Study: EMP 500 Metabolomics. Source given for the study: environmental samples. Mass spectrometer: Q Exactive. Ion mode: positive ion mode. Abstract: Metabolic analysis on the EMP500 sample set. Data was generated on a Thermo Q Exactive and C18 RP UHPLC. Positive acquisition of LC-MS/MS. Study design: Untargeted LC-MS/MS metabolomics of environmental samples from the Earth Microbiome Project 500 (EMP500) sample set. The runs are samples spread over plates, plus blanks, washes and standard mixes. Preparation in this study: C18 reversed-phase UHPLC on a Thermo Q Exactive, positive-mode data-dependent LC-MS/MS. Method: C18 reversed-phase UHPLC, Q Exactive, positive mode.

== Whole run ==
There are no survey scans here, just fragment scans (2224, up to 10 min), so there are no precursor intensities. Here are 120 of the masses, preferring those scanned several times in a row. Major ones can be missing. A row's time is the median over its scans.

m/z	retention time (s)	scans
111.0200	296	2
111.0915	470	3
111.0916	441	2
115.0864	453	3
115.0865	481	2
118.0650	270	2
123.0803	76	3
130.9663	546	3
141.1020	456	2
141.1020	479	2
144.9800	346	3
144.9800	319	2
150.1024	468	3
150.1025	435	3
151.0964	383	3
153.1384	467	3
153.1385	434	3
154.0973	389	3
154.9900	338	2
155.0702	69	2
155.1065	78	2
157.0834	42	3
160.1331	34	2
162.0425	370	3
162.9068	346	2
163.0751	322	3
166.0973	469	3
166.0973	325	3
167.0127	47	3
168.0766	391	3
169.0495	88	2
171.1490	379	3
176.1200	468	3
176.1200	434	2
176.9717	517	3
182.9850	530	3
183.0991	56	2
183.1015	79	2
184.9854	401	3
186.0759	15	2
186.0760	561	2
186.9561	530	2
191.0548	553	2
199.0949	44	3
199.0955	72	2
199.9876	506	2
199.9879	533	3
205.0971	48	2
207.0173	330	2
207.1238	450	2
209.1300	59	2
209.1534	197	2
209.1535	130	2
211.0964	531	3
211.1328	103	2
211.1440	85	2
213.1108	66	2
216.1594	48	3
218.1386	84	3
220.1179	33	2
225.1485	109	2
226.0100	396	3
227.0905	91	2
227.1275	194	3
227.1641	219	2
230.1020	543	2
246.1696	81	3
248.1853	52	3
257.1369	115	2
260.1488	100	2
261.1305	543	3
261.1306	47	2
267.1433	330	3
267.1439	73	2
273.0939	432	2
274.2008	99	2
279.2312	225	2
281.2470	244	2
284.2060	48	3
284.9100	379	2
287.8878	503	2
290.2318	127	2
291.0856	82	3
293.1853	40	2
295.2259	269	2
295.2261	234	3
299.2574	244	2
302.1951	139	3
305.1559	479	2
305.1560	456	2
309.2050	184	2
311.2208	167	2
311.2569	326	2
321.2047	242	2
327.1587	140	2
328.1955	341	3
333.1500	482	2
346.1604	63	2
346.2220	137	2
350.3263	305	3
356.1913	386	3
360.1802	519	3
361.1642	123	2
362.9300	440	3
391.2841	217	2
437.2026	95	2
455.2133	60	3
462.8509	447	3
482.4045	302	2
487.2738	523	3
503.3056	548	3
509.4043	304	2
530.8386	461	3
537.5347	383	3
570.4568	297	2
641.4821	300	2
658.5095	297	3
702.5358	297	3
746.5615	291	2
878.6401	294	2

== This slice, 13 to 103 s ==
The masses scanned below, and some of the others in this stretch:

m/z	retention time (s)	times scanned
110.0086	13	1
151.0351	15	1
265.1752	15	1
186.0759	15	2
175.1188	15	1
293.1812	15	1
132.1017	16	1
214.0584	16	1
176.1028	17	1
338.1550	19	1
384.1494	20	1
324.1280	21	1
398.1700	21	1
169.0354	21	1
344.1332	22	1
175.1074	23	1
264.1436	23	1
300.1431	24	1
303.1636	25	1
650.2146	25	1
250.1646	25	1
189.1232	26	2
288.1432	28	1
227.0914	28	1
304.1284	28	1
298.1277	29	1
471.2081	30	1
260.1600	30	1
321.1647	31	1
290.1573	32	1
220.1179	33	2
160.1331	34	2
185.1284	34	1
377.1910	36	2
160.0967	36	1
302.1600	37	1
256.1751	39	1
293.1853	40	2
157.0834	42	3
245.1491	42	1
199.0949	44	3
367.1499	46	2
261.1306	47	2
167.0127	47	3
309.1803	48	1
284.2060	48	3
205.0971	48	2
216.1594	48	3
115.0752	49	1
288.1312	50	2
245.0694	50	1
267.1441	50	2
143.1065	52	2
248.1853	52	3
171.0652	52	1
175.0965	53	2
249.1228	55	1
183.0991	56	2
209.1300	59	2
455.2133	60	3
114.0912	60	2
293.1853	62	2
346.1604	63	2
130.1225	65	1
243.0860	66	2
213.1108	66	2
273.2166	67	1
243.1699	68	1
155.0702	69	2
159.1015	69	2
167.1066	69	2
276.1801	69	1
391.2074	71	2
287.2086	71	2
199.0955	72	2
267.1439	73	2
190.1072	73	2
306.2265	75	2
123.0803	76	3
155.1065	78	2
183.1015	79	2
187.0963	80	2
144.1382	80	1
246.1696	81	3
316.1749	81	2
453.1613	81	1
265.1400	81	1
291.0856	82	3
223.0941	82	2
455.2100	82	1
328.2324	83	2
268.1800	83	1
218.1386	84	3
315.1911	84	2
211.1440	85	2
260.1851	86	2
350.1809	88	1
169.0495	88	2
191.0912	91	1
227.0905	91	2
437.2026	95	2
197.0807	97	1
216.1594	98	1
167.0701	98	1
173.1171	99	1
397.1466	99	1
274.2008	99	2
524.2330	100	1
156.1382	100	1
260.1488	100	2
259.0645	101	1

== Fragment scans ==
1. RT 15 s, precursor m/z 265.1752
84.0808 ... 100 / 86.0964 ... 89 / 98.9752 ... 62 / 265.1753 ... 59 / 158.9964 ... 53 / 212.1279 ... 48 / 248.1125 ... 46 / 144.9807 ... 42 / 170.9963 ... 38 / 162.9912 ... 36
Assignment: Tentative composition C11H25N2O5+.

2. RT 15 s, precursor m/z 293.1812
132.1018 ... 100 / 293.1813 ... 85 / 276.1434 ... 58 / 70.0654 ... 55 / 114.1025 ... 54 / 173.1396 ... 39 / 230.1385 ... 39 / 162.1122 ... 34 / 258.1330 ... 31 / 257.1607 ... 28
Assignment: Formula candidates: C11H25N4O5+, score 0.21. Mass differences fit 2 H2O to 257.1607. Low-mass fragments fit 173.1396 C7H17N4O+, 162.1122 C7H16NO3+, 132.1018 C6H14NO2+, 114.1025 C5H12N3+, 70.0654 C4H8N+. Often a marker: 70.0654 (proline immonium); isomers are possible.

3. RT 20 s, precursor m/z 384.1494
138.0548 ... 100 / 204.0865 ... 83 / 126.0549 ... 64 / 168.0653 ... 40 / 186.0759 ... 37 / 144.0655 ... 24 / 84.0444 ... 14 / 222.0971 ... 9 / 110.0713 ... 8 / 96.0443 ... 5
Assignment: Gal.beta.1-4GlcNAc, CC(=O)NC1C(O)OC(CO)C(OC2OC(CO)C(O)C(O)C2O)C1O or a close isomer (C14H25NO11, [M+H]+). Likely class: Organooxygen compounds.
Peak assignments:
- 84.0444: C4H6NO+
- 96.0443: C5H6NO+
- 126.0549: C6H8NO2+
- 138.0548: C7H8NO2+
- 144.0655: C6H10NO3+
- 168.0653: C8H10NO3+
- 186.0759: C8H12NO4+
- 204.0865: C8H14NO5+
- 222.0971: C8H16NO6+
Candidates for C14H25NO11 [M+H]+, with the chance of each:
- Gal.beta.1-4GlcNAc, CC(=O)NC1C(O)OC(CO)C(OC2OC(CO)C(O)C(O)C2O)C1O: 27%
- Glycan Lacto-N-biose, CC(=O)NC1C(O)OC(CO)C(O)C1OC1OC(CO)C(O)C(O)C1O: 14%
- beta-Galp-(1->6)-GlcNAcp, CC(=O)NC1C(O)OC(COC2OC(CO)C(O)C(O)C2O)C(O)C1O: 7%
- beta-GalpNAc-(1->2)-Galp, CC(=O)NC1C(OC2C(O)OC(CO)C(O)C2O)OC(CO)C(O)C1O: 3%
- other: 49%

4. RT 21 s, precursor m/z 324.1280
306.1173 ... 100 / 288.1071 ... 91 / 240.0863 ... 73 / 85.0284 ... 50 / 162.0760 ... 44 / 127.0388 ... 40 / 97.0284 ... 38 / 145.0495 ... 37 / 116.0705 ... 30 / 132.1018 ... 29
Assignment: Composition C12H22NO9+; not identified further.
Peak assignments:
- 85.0284: C4H5O2+
- 97.0284: C5H5O2+
- 116.0705: C5H10NO2+
- 127.0388: C6H7O3+
- 132.1018: C6H14NO2+
- 145.0495: C6H9O4+
- 162.0760: C6H12NO4+
- 240.0863: C11H14NO5+
- 288.1071: C12H18NO7+
- 306.1173: C12H20NO8+

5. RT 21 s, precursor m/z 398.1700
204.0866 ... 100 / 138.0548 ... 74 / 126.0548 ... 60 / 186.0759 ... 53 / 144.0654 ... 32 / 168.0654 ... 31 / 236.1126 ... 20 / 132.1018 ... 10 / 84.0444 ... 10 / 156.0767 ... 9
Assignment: Formula candidates: C21H24N3O5+, score 0.67. Top candidate: [M+H]+ of C21H23N3O5. If C21H24N3O5+: assigned ions: 204.0866 C8H14NO5+, 186.0759 C8H12NO4+, 168.0654 C8H10NO3+, 156.0767 C6H10N3O2+, 144.0654 C6H10NO3+, 138.0548 C7H8NO2+, 132.1018 C6H14NO2+, 126.0548 C6H8NO2+, 84.0444 C4H6NO+.

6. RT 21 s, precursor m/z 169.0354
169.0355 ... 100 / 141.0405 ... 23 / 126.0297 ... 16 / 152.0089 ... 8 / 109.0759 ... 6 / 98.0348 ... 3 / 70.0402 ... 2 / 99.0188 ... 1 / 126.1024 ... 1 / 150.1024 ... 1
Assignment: [M+H]+, C5H4N4O3, O=c1[nH]c(=O)c2[nH]c(=O)[nH]c2[nH]1, Uric acid [level 2]. Compound class: Organoheterocyclic compounds > Imidazopyrimidines.
Peak assignments:
- 98.0348: C3H4N3O+
- 99.0188: C3H3N2O2+
- 126.0297: C4H4N3O2+
- 141.0405: C4H5N4O2+
- 169.0355: C5H5N4O3+ (precursor)

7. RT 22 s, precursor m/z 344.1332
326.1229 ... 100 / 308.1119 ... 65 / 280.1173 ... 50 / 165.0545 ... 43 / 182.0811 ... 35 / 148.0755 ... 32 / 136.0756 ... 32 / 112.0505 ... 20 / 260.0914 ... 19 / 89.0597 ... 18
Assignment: Likely formula C15H21NO8 ([M+H]+, ion C15H22NO8+). Likely class: Carboxylic acids and derivatives.
Peak assignments:
- 89.0597: C4H9O2+
- 136.0756: C8H10NO+
- 148.0755: C9H10NO+
- 165.0545: C9H9O3+
- 182.0811: C9H12NO3+
- 260.0914: C14H14NO4+
- 280.1173: C14H18NO5+
- 308.1119: C15H18NO6+
- 326.1229: C15H20NO7+
Candidates for C15H21NO8 [M+H]+, with the chance of each:
- N-(1-deoxy-fructopyranos-1-yl)-tyrosine betaine, O=C(O)C(Cc1ccc(O)cc1)NCC1(O)OCC(O)C(O)C1O: 18%
- N-Fructosyl tyrosine, O=C(O)C(Cc1ccc(O)cc1)NCC1(O)OC(CO)C(O)C1O: 17%
- O=C(O)C(Cc1ccc(O)cc1)NCC(=O)C(O)C(O)C(O)CO: 3%
- other: 62%

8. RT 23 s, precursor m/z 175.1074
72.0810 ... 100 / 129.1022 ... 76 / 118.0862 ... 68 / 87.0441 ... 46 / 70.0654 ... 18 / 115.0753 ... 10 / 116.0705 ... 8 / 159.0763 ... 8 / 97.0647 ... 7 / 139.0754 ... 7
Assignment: Tentative: Gly-Val (C7H14N2O3, [M+H]+), CC(C)C(NC(=O)CN)C(=O)O, or a close isomer. Belongs to Carboxylic acids and derivatives.
Peak assignments:
- 70.0654: C4H8N+
- 72.0810: C4H10N+
- 87.0441: C4H7O2+
- 116.0705: C5H10NO2+
- 118.0862: C5H12NO2+
- 129.1022: C6H13N2O+
- 159.0763: C6H11N2O3+

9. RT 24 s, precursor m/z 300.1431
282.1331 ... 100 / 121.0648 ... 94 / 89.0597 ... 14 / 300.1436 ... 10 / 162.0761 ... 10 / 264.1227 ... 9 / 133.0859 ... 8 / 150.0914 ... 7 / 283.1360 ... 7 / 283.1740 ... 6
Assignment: Likely formula C14H21NO6 ([M+H]+, ion C14H22NO6+).
Peak assignments:
- 89.0597: C4H9O2+
- 121.0648: C8H9O+
- 133.0859: C6H13O3+
- 150.0914: C9H12NO+
- 162.0761: C6H12NO4+
- 264.1227: C14H18NO4+
- 282.1331: C14H20NO5+
- 300.1436: C14H22NO6+ (precursor)
Candidates for C14H21NO6 [M+H]+, with the chance of each:
- Oc1ccc(CCNCC2(O)OCC(O)C(O)C2O)cc1 (in silico): 6%
- OCC1OC(O)(CNCCc2ccc(O)cc2)C(O)C1O (in silico): 5%
- other: 89%

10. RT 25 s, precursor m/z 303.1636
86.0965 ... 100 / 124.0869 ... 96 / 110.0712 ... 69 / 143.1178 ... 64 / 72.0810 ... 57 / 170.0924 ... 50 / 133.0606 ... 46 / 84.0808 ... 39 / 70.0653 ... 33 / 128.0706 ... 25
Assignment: Low-mass fragments fit 143.1178 C7H15N2O+, 124.0869 C6H10N3+, 110.0712 C5H8N3+, 86.0965 C5H12N+, 84.0808 C5H10N+, 72.0810 C4H10N+, 70.0653 C4H8N+. Often a marker: 110.0712 (histidine immonium), 86.0965 (leucine or isoleucine immonium), 84.0808 (lysine or pipecolate immonium); isomers are possible.

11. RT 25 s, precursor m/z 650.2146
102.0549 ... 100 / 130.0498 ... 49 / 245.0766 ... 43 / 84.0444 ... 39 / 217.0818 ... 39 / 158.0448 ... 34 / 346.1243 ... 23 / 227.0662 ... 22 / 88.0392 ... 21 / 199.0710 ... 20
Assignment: Likely formula C24H35N5O16 ([M+H]+, ion C24H36N5O16+).
Peak assignments:
- 84.0444: C4H6NO+
- 88.0392: C3H6NO2+
- 102.0549: C4H8NO2+
- 130.0498: C5H8NO3+
- 158.0448: C6H8NO4+
- 199.0710: C8H11N2O4+
- 217.0818: C8H13N2O5+
- 227.0662: C9H11N2O5+
- 245.0766: C9H13N2O6+
- 346.1243: C13H20N3O8+
Candidates for C24H35N5O16 [M+H]+, with the chance of each:
- CC(=O)NC(CC(=O)O)C(=O)NC(CCC(=O)O)C(=O)NC(CC(=O)O)C(=O)NC(CCC(=O)O)C(=O)NC(C(=O)O)C(C)O (in silico): 19%
- other: 81%

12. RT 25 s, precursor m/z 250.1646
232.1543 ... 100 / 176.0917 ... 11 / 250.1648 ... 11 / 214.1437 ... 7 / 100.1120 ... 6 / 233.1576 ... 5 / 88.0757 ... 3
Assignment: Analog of *NC(C=O)C(O)C(O)C(O)CO with * = one 10:1 alkyl chain; mass difference -68.0626, -C5H8. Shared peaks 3, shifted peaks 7. Likely C11H23NO5, observed as [M+H]+. The link is tentative.
Peak assignments:
- 100.1120: C6H14N+
- 176.0917: C7H14NO4+
- 214.1437: C11H20NO3+
- 232.1543: C11H22NO4+
- 250.1648: C11H24NO5+ (precursor)

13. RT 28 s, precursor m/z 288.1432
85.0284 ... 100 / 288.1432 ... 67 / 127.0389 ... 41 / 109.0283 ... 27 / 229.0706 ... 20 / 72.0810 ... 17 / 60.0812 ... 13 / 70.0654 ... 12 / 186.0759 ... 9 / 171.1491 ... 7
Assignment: Composition C13H22NO6+; not identified further. Likely class: Fatty Acyls.
Peak assignments:
- 60.0812: C3H10N+
- 70.0654: C4H8N+
- 72.0810: C4H10N+
- 85.0284: C4H5O2+
- 109.0283: C6H5O2+
- 127.0389: C6H7O3+
- 186.0759: C8H12NO4+
- 229.0706: C10H13O6+
- 288.1432: C13H22NO6+ (precursor)

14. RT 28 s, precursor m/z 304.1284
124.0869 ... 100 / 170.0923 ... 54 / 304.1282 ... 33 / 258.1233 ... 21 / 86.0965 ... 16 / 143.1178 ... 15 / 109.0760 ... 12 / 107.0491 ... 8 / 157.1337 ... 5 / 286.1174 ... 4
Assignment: Likely formula C15H17N3O4 ([M+H]+, ion C15H18N3O4+). Likely class: Carboxylic acids and derivatives.
Peak assignments:
- 86.0965: C5H12N+
- 107.0491: C7H7O+
- 109.0760: C6H9N2+
- 124.0869: C6H10N3+
- 170.0923: C7H12N3O2+
- 258.1233: C14H16N3O2+
- 304.1282: C15H18N3O4+ (precursor)
Candidates for C15H17N3O4 [M+H]+, with the chance of each:
- Cn1cncc1CC(NC(=O)Cc1ccc(O)cc1)C(=O)O (in silico): 19%
- other: 81%

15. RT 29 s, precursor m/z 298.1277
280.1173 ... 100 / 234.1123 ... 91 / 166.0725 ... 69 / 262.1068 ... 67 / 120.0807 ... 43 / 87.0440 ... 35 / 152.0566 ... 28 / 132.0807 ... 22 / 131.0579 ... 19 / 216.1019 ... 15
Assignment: Likely formula C14H19NO6 ([M+H]+, ion C14H20NO6+). Likely class: Carboxylic acids and derivatives.
Peak assignments:
- 87.0440: C4H7O2+
- 120.0807: C8H10N+
- 132.0807: C9H10N+
- 216.1019: C13H14NO2+
- 234.1123: C13H16NO3+
- 262.1068: C14H16NO4+
- 280.1173: C14H18NO5+
Candidates for C14H19NO6 [M+H]+, with the chance of each:
- O=C(O)C(Cc1ccccc1)NCC(=O)C(O)C(O)CO: 17%
- O=C(O)C(Cc1ccccc1)NCC1(O)OCC(O)C1O: 14%
- other: 69%

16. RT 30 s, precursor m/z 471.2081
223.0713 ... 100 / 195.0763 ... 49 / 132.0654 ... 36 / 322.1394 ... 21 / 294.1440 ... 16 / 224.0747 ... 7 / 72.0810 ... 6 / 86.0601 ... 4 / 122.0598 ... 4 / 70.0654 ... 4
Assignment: Formula candidates: C20H31N4O9+, score 0.17. Low-mass fragments fit 132.0654 C5H10NO3+, 72.0810 C4H10N+.

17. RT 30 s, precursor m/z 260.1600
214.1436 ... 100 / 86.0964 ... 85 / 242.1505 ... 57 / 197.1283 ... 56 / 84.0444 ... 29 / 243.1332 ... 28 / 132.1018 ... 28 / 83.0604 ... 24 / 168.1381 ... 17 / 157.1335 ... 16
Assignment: Likely formula C11H21N3O4 ([M+H]+, ion C11H22N3O4+). Likely class: Carboxylic acids and derivatives.
Peak assignments:
- 83.0604: C4H7N2+
- 84.0444: C4H6NO+
- 86.0964: C5H12N+
- 132.1018: C6H14NO2+
- 157.1335: C8H17N2O+
- 168.1381: C10H18NO+
- 197.1283: C10H17N2O2+
- 242.1505: C11H20N3O3+
- 243.1332: C11H19N2O4+
Candidates for C11H21N3O4 [M+H]+, with the chance of each:
- Gln-Ile, CCC(C)C(NC(=O)C(N)CCC(N)=O)C(=O)O: 10%
- Gln-Leu, CC(C)CC(NC(=O)C(N)CCC(N)=O)C(=O)O: 6%
- other: 84%

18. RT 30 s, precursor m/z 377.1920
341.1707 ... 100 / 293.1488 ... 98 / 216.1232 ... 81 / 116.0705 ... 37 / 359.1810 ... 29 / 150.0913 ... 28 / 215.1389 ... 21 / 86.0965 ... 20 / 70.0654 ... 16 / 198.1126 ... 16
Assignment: Likely formula C16H28N2O8 ([M+H]+, ion C16H29N2O8+). Likely class: Carboxylic acids and derivatives.
Peak assignments:
- 70.0654: C4H8N+
- 86.0965: C5H12N+
- 116.0705: C5H10NO2+
- 150.0913: C9H12NO+
- 198.1126: C10H16NO3+
- 215.1389: C10H19N2O3+
- 216.1232: C10H18NO4+
- 293.1488: C15H21N2O4+
- 341.1707: C16H25N2O6+
- 359.1810: C16H27N2O7+
Candidates for C16H28N2O8 [M+H]+, with the chance of each:
- CC(C)C(NCC(=O)C(O)C(O)C(O)CO)C(=O)N1CCCC1C(=O)O (in silico): 9%
- CC(C)C(NCC1(O)OC(CO)C(O)C1O)C(=O)N1CCCC1C(=O)O (in silico): 5%
- other: 86%

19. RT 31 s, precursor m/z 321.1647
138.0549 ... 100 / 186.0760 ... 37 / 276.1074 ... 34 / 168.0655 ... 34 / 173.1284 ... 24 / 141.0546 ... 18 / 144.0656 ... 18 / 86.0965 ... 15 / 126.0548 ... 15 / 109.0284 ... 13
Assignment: Likely formula C13H24N2O7 ([M+H]+, ion C13H25N2O7+).
Peak assignments:
- 86.0965: C5H12N+
- 109.0284: C6H5O2+
- 126.0548: C6H8NO2+
- 138.0549: C7H8NO2+
- 141.0546: C7H9O3+
- 144.0656: C6H10NO3+
- 168.0655: C8H10NO3+
- 173.1284: C8H17N2O2+
- 186.0760: C8H12NO4+
- 276.1074: C11H18NO7+

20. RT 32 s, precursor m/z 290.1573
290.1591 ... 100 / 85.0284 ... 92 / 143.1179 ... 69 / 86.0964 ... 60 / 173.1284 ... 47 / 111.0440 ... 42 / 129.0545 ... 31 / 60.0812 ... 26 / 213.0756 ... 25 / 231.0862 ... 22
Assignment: Low-mass fragments fit 173.1284 C8H17N2O2+, 143.1179 C7H15N2O+, 86.0964 C5H12N+, 85.0284 C4H5O2+, 60.0812 C3H10N+. Often a marker: 86.0964 (leucine or isoleucine immonium), 85.0284 (the acylcarnitine marker); isomers are possible.

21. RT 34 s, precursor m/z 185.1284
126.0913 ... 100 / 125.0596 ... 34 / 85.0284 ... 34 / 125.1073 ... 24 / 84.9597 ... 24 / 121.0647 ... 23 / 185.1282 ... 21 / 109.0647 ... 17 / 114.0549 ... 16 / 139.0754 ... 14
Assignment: Likely formula C9H16N2O2 ([M+H]+, ion C9H17N2O2+). A better scan would help confirm this.
Peak assignments:
- 85.0284: C4H5O2+
- 109.0647: C7H9O+
- 114.0549: C5H8NO2+
- 121.0647: C8H9O+
- 125.0596: C7H9O2+
- 125.1073: C7H13N2+
- 126.0913: C7H12NO+
- 139.0754: C8H11O2+
- 185.1282: C9H17N2O2+ (precursor)
Candidates for C9H16N2O2 [M+H]+, with the chance of each:
- N-[3-(2-oxopyrrolidin-1-yl)propyl]acetamide, CC(=O)NCCCN1CCCC1=O: 42%
- other: 58%

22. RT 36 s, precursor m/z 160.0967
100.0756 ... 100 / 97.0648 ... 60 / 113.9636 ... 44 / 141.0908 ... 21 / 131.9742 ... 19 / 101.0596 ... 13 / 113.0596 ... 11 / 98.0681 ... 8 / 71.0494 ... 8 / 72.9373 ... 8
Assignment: Likely formula C7H13NO3 ([M+H]+, ion C7H14NO3+).
Peak assignments:
- 71.0494: C4H7O+
- 97.0648: C6H9O+
- 100.0756: C5H10NO+
- 101.0596: C5H9O2+
- 113.0596: C6H9O2+
Candidates for C7H13NO3 [M+H]+, with the chance of each:
- C2:0 N-Acyl 5-aminovaleric acid, CC(=O)NCCCCC(=O)O: 10%
- other: 90%

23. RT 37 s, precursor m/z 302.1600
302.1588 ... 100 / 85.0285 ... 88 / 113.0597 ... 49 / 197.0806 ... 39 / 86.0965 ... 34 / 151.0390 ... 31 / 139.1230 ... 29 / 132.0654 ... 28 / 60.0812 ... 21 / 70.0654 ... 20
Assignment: Lipid: CAR 7:2;O2 (C14H23NO6, [M+H]+).
Peak assignments:
- 60.0812: C3H10N+
- 70.0654: C4H8N+
- 85.0285: C4H5O2+
- 86.0965: C5H12N+
- 113.0597: C6H9O2+
- 132.0654: C5H10NO3+
- 151.0390: C8H7O3+
- 197.0806: C10H13O4+
- 302.1588: C14H24NO6+ (precursor)

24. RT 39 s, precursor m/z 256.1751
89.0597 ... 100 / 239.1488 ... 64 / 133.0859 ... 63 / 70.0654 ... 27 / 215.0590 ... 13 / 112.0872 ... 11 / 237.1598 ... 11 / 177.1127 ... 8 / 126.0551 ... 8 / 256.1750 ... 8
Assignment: Composition C10H26NO6+; not identified further. Likely class: Organooxygen compounds.
Peak assignments:
- 89.0597: C4H9O2+
- 133.0859: C6H13O3+
- 177.1127: C8H17O4+
- 239.1488: C10H23O6+
- 256.1750: C10H26NO6+ (precursor)

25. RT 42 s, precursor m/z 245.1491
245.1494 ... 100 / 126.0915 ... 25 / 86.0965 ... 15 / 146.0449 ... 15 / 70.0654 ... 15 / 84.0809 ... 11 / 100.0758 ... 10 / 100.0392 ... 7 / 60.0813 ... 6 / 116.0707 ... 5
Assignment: Composition C11H21N2O4+; not identified further.
Peak assignments:
- 60.0813: C3H10N+
- 70.0654: C4H8N+
- 84.0809: C5H10N+
- 86.0965: C5H12N+
- 100.0392: C4H6NO2+
- 100.0758: C5H10NO+
- 116.0707: C5H10NO2+
- 126.0915: C7H12NO+
- 146.0449: C5H8NO4+
- 245.1494: C11H21N2O4+ (precursor)

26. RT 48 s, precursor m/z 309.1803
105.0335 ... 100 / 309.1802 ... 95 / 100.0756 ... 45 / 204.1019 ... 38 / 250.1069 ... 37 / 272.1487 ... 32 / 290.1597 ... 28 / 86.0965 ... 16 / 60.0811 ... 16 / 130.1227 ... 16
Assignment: Composition C16H25N2O4+; not identified further.
Peak assignments:
- 60.0811: C3H10N+
- 86.0965: C5H12N+
- 100.0756: C5H10NO+
- 105.0335: C7H5O+
- 130.1227: C7H16NO+
- 204.1019: C12H14NO2+
- 250.1069: C13H16NO4+
- 309.1802: C16H25N2O4+ (precursor)

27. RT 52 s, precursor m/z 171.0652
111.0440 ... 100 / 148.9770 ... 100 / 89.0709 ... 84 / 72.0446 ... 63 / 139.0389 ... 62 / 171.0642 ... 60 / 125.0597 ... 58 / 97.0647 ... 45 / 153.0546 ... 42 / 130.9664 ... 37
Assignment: Likely formula C8H10O4 ([M+H]+, ion C8H11O4+).
Peak assignments:
- 97.0647: C6H9O+
- 111.0440: C6H7O2+
- 125.0597: C7H9O2+
- 139.0389: C7H7O3+
- 153.0546: C8H9O3+
- 171.0642: C8H11O4+ (precursor)

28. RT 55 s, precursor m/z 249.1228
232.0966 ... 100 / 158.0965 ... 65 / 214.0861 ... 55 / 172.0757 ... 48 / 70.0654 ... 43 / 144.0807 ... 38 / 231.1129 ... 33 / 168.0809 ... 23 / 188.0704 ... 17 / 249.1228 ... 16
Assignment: Likely formula C13H16N2O3 ([M+H]+, ion C13H17N2O3+).
Peak assignments:
- 70.0654: C4H8N+
- 144.0807: C10H10N+
- 158.0965: C11H12N+
- 168.0809: C12H10N+
- 172.0757: C11H10NO+
- 188.0704: C11H10NO2+
- 214.0861: C13H12NO2+
- 231.1129: C13H15N2O2+
- 232.0966: C13H14NO3+
- 249.1228: C13H17N2O3+ (precursor)
Candidates for C13H16N2O3 [M+H]+, with the chance of each:
- 2-amino-3-[2-(2-hydroxyethyl)-1H-indol-3-yl]propanoic acid, NC(Cc1c(CCO)[nH]c2ccccc12)C(=O)O: 19%
- NC(CC12OCCC1Nc1ccccc12)C(=O)O: 3%
- NC(CC12CCOC1Nc1ccccc12)C(=O)O: 3%
- other: 75%

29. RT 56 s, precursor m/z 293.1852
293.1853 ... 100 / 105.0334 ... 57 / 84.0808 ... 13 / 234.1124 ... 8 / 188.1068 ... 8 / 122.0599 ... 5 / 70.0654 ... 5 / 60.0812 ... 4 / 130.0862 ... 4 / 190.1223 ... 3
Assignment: Likely formula C16H25N2O3 ([M]+, ion C16H25N2O3+).
Peak assignments:
- 60.0812: C3H10N+
- 70.0654: C4H8N+
- 84.0808: C5H10N+
- 105.0334: C7H5O+
- 122.0599: C7H8NO+
- 130.0862: C6H12NO2+
- 188.1068: C12H14NO+
- 190.1223: C12H16NO+
- 234.1124: C13H16NO3+
- 293.1853: C16H25N2O3+ (precursor)
Candidates for C16H25N2O3 [M]+, with the chance of each:
- C[N+](C)(C)CCCCC(NC(=O)c1ccccc1)C(=O)O (in silico): 15%
- other: 85%

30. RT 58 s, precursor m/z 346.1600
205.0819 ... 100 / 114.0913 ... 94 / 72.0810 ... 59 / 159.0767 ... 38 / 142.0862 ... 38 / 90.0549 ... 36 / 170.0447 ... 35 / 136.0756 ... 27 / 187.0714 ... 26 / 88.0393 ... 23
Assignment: Likely formula C14H23N3O7 ([M+H]+, ion C14H24N3O7+). Likely class: Polypeptides.
Peak assignments:
- 72.0810: C4H10N+
- 88.0393: C3H6NO2+
- 90.0549: C3H8NO2+
- 114.0913: C6H12NO+
- 136.0756: C8H10NO+
- 142.0862: C7H12NO2+
- 159.0767: C6H11N2O3+
- 170.0447: C7H8NO4+
- 187.0714: C7H11N2O4+
- 205.0819: C7H13N2O5+
Candidates for C14H23N3O7 [M+H]+, with the chance of each:
- CC(=O)NC(C(=O)NC(CC(=O)O)C(=O)NC(C)C(=O)O)C(C)C (in silico): 22%
- CC(=O)NC(C(=O)NC(C)C(=O)NC(CC(=O)O)C(=O)O)C(C)C: 3%
- other: 75%

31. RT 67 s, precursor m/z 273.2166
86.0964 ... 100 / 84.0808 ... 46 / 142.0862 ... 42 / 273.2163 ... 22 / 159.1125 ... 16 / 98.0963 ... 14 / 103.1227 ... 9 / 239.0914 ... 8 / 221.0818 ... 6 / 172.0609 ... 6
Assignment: Likely formula C14H28N2O3 ([M+H]+, ion C14H29N2O3+).
Peak assignments:
- 84.0808: C5H10N+
- 86.0964: C5H12N+
- 98.0963: C6H12N+
- 103.1227: C5H15N2+
- 142.0862: C7H12NO2+
- 159.1125: C7H15N2O2+
- 273.2163: C14H29N2O3+ (precursor)

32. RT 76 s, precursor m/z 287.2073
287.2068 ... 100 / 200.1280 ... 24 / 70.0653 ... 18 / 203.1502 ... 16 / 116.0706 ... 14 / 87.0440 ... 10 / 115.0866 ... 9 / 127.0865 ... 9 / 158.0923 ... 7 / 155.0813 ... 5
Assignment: Likely formula C13H26N4O3 ([M+H]+, ion C13H27N4O3+). Likely class: Carboxylic acids and derivatives.
Peak assignments:
- 70.0653: C4H8N+
- 87.0440: C4H7O2+
- 115.0866: C5H11N2O+
- 116.0706: C5H10NO2+
- 127.0865: C6H11N2O+
- 155.0813: C7H11N2O2+
- 158.0923: C6H12N3O2+
- 200.1280: C10H18NO3+
- 203.1502: C8H19N4O2+
- 287.2068: C13H27N4O3+ (precursor)

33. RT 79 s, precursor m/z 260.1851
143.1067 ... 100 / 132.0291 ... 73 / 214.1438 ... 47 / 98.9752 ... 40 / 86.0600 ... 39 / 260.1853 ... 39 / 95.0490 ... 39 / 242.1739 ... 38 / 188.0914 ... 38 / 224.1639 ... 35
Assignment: Composition C13H26NO4+; not identified further.
Peak assignments:
- 95.0490: C6H7O+
- 143.1067: C8H15O2+
- 188.0914: C8H14NO4+
- 214.1438: C11H20NO3+
- 224.1639: C13H22NO2+
- 242.1739: C13H24NO3+
- 260.1853: C13H26NO4+ (precursor)

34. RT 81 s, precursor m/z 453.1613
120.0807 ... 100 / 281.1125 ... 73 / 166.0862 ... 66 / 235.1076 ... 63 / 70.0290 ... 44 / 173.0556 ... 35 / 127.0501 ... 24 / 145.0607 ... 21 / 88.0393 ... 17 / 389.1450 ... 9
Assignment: Likely formula C19H24N4O9 ([M+H]+, ion C19H25N4O9+). Likely class: Polypeptides.
Peak assignments:
- 70.0290: C3H4NO+
- 88.0393: C3H6NO2+
- 120.0807: C8H10N+
- 127.0501: C5H7N2O2+
- 145.0607: C5H9N2O3+
- 166.0862: C9H12NO2+
- 173.0556: C6H9N2O4+
- 235.1076: C12H15N2O3+
- 281.1125: C13H17N2O5+
- 389.1450: C18H21N4O6+
Candidates for C19H24N4O9 [M+H]+, with the chance of each:
- NC(CC(=O)O)C(=O)NCC(=O)NC(CC(=O)O)C(=O)NC(Cc1ccccc1)C(=O)O (in silico): 13%
- NC(CC(=O)O)C(=O)NCC(=O)NC(CC(=O)NC(Cc1ccccc1)C(=O)O)C(=O)O (in silico): 3%
- other: 84%

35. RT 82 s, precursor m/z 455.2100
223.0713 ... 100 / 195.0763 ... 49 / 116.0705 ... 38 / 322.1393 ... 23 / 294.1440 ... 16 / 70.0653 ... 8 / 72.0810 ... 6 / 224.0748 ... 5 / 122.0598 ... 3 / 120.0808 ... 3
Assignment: Likely formula C18H32N4O8 ([M+Na]+, ion C18H32N4NaO8+). Another ion of the same compound would help confirm this.
Peak assignments:
- 70.0653: C4H8N+
- 72.0810: C4H10N+
- 116.0705: C5H10NO2+
- 195.0763: C9H11N2O3+
- 223.0713: C10H11N2O4+
- 294.1440: C14H20N3O4+
- 322.1393: C15H20N3O5+

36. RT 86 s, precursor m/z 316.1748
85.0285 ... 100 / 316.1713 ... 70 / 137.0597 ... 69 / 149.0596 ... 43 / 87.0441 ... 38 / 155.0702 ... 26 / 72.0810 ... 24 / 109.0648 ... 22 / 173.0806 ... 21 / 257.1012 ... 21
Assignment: acylcarnitine; CAR 8:2;O2; C15H25NO6; [M+H]+.
Peak assignments:
- 72.0810: C4H10N+
- 85.0285: C4H5O2+
- 87.0441: C4H7O2+
- 109.0648: C7H9O+
- 137.0597: C8H9O2+
- 149.0596: C9H9O2+
- 155.0702: C8H11O3+
- 173.0806: C8H13O4+
- 257.1012: C12H17O6+

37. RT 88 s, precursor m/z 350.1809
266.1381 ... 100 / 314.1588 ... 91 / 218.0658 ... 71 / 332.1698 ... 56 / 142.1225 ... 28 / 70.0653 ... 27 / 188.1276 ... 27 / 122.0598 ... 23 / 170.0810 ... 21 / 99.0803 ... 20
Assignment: Likely formula C15H27NO8 ([M+H]+, ion C15H28NO8+).
Peak assignments:
- 70.0653: C4H8N+
- 99.0803: C6H11O+
- 122.0598: C7H8NO+
- 142.1225: C8H16NO+
- 170.0810: C8H12NO3+
- 188.1276: C9H18NO3+
- 218.0658: C8H12NO6+
- 266.1381: C14H20NO4+
- 314.1588: C15H24NO6+
- 332.1698: C15H26NO7+

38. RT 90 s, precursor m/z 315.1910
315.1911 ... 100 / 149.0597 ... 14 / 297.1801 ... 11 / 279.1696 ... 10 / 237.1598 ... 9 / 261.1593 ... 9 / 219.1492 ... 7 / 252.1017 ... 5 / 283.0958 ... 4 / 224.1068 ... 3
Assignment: Composition C15H27N2O5+; not identified further.
Peak assignments:
- 149.0597: C9H9O2+
- 219.1492: C13H19N2O+
- 237.1598: C13H21N2O2+
- 261.1593: C15H21N2O2+
- 279.1696: C15H23N2O3+
- 297.1801: C15H25N2O4+
- 315.1911: C15H27N2O5+ (precursor)

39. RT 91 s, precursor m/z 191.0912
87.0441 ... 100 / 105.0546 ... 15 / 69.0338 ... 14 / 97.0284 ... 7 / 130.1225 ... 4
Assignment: Likely formula C8H14O5 ([M+H]+, ion C8H15O5+).
Peak assignments:
- 69.0338: C4H5O+
- 87.0441: C4H7O2+
- 97.0284: C5H5O2+
- 105.0546: C4H9O3+
Candidates for C8H14O5 [M+H]+, with the chance of each:
- CC(O)CC(=O)OC(C)CC(=O)O: 19%
- other: 81%

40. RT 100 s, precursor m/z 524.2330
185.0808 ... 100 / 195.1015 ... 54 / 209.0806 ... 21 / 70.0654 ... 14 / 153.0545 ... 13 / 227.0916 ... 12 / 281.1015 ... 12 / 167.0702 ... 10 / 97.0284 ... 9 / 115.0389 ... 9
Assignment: Composition C22H38NO13+; not identified further. Likely class: Organooxygen compounds.
Peak assignments:
- 97.0284: C5H5O2+
- 115.0389: C5H7O3+
- 153.0545: C8H9O3+
- 167.0702: C9H11O3+
- 185.0808: C9H13O4+
- 195.1015: C11H15O3+
- 209.0806: C11H13O4+
- 227.0916: C11H15O5+
- 281.1015: C14H17O6+

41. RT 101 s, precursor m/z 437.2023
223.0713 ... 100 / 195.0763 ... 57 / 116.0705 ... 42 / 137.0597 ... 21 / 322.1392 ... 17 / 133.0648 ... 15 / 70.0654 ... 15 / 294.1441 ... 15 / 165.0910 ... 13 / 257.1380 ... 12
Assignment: Tentative composition C18H30N4NaO7+. Another ion of the same compound would help confirm this.
Peak assignments:
- 70.0654: C4H8N+
- 116.0705: C5H10NO2+
- 133.0648: C9H9O+
- 137.0597: C8H9O2+
- 165.0910: C10H13O2+
- 195.0763: C9H11N2O3+
- 223.0713: C10H11N2O4+
- 294.1441: C14H20N3O4+
- 322.1392: C15H20N3O5+

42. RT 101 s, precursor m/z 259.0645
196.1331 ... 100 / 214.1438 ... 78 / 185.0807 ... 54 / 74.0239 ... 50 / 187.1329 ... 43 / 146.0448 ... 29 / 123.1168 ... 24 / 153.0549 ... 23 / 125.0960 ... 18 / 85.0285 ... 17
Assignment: Low-mass fragments fit 153.0549 C8H9O3+, 125.0960 C8H13O+, 123.1168 C9H15+, 85.0285 C4H5O2+, 74.0239 C2H4NO2+.

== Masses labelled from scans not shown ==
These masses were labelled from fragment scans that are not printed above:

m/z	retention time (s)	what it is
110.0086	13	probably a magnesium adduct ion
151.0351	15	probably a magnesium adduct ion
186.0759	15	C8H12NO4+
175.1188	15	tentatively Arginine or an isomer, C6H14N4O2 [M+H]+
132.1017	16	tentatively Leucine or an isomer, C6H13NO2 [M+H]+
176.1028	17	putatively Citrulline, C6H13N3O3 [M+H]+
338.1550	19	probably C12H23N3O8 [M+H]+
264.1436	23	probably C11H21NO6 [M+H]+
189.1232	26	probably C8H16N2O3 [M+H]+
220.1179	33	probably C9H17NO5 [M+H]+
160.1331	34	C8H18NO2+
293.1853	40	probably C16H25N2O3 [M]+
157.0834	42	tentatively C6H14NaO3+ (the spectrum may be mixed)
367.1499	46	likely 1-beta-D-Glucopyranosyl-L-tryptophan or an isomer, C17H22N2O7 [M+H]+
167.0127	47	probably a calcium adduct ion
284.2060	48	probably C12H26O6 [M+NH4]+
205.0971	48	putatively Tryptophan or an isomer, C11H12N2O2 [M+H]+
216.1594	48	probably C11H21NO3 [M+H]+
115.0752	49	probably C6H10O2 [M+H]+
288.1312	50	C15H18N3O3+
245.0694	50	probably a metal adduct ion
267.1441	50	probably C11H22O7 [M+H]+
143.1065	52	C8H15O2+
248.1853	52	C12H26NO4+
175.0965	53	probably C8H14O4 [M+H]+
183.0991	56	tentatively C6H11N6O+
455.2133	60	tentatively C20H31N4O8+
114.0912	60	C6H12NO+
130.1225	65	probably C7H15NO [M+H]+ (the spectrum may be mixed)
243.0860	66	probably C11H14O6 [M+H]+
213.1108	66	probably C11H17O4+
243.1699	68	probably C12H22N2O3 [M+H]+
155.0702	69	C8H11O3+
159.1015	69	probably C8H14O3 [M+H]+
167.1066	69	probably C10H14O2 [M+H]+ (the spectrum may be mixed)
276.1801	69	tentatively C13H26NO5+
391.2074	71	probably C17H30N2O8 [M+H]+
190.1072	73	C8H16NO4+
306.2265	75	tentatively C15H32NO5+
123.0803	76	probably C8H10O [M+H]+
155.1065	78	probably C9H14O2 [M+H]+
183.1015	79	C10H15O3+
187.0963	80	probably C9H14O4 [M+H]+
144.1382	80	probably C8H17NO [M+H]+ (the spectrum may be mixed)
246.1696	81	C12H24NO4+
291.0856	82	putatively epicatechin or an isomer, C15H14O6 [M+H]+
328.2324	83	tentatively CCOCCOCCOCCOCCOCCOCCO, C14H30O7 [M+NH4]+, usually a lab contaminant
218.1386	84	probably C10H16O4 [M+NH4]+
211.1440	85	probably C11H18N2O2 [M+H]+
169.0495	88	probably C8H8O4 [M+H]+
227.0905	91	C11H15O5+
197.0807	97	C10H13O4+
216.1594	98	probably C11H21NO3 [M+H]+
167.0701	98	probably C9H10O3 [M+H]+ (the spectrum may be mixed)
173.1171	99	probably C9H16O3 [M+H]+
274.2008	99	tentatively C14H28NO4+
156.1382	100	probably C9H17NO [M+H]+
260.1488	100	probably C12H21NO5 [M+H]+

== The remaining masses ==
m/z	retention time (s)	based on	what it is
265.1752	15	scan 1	tentatively C11H25N2O5+
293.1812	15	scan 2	unassigned
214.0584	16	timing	probably [M+K]+ of the molecule that gives 176.1028 (putatively Citrulline)
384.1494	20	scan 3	Gal.beta.1-4GlcNAc or an isomer, C14H25NO11 [M+H]+
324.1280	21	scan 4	C12H22NO9+
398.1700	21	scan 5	unassigned
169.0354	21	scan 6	putatively Uric acid, C5H4N4O3 [M+H]+
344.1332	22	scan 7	probably C15H21NO8 [M+H]+
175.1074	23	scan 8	tentatively Gly-Val or an isomer, C7H14N2O3 [M+H]+
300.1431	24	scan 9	probably C14H21NO6 [M+H]+
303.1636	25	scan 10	unassigned
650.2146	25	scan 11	probably C24H35N5O16 [M+H]+
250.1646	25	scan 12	probably C11H23NO5 [M+H]+
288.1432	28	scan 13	C13H22NO6+
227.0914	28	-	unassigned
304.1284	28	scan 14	probably C15H17N3O4 [M+H]+
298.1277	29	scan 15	probably C14H19NO6 [M+H]+
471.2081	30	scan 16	unassigned
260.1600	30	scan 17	probably C11H21N3O4 [M+H]+
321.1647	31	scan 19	probably C13H24N2O7 [M+H]+
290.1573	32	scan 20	unassigned
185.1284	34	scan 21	probably C9H16N2O2 [M+H]+
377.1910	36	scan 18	probably C16H28N2O8 [M+H]+
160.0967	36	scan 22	probably C7H13NO3 [M+H]+
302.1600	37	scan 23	CAR 7:2;O2, C14H23NO6 [M+H]+
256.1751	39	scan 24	C10H26NO6+
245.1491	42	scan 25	C11H21N2O4+
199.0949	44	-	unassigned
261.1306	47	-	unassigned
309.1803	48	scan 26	C16H25N2O4+
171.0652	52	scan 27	probably C8H10O4 [M+H]+
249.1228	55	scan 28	probably C13H16N2O3 [M+H]+
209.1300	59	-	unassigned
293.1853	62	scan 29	probably C16H25N2O3 [M]+
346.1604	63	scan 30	probably C14H23N3O7 [M+H]+
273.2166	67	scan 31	probably C14H28N2O3 [M+H]+
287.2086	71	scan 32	probably C13H26N4O3 [M+H]+
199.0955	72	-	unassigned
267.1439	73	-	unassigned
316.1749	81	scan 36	CAR 8:2;O2, C15H25NO6 [M+H]+
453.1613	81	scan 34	probably C19H24N4O9 [M+H]+
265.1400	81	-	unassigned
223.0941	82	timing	probably [M+Na]+ of the molecule that gives 218.1386 (C10H16O4)
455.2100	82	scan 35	probably C18H32N4O8 [M+Na]+
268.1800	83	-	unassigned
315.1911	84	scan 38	C15H27N2O5+
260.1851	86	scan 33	C13H26NO4+
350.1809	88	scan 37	probably C15H27NO8 [M+H]+
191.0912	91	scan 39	probably C8H14O5 [M+H]+
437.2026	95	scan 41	tentatively C18H30N4NaO7+
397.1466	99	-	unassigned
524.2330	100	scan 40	C22H38NO13+
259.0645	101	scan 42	unassigned

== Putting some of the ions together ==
- At 17 s, 2 masses probably come from one molecule, putatively Citrulline (C6H13N3O3): 176.1028 [M+H]+ and 214.0584 [M+K]+.
- At 84 s, 2 masses probably come from one molecule, C10H16O4: 218.1386 [M+NH4]+ and 223.0941 [M+Na]+.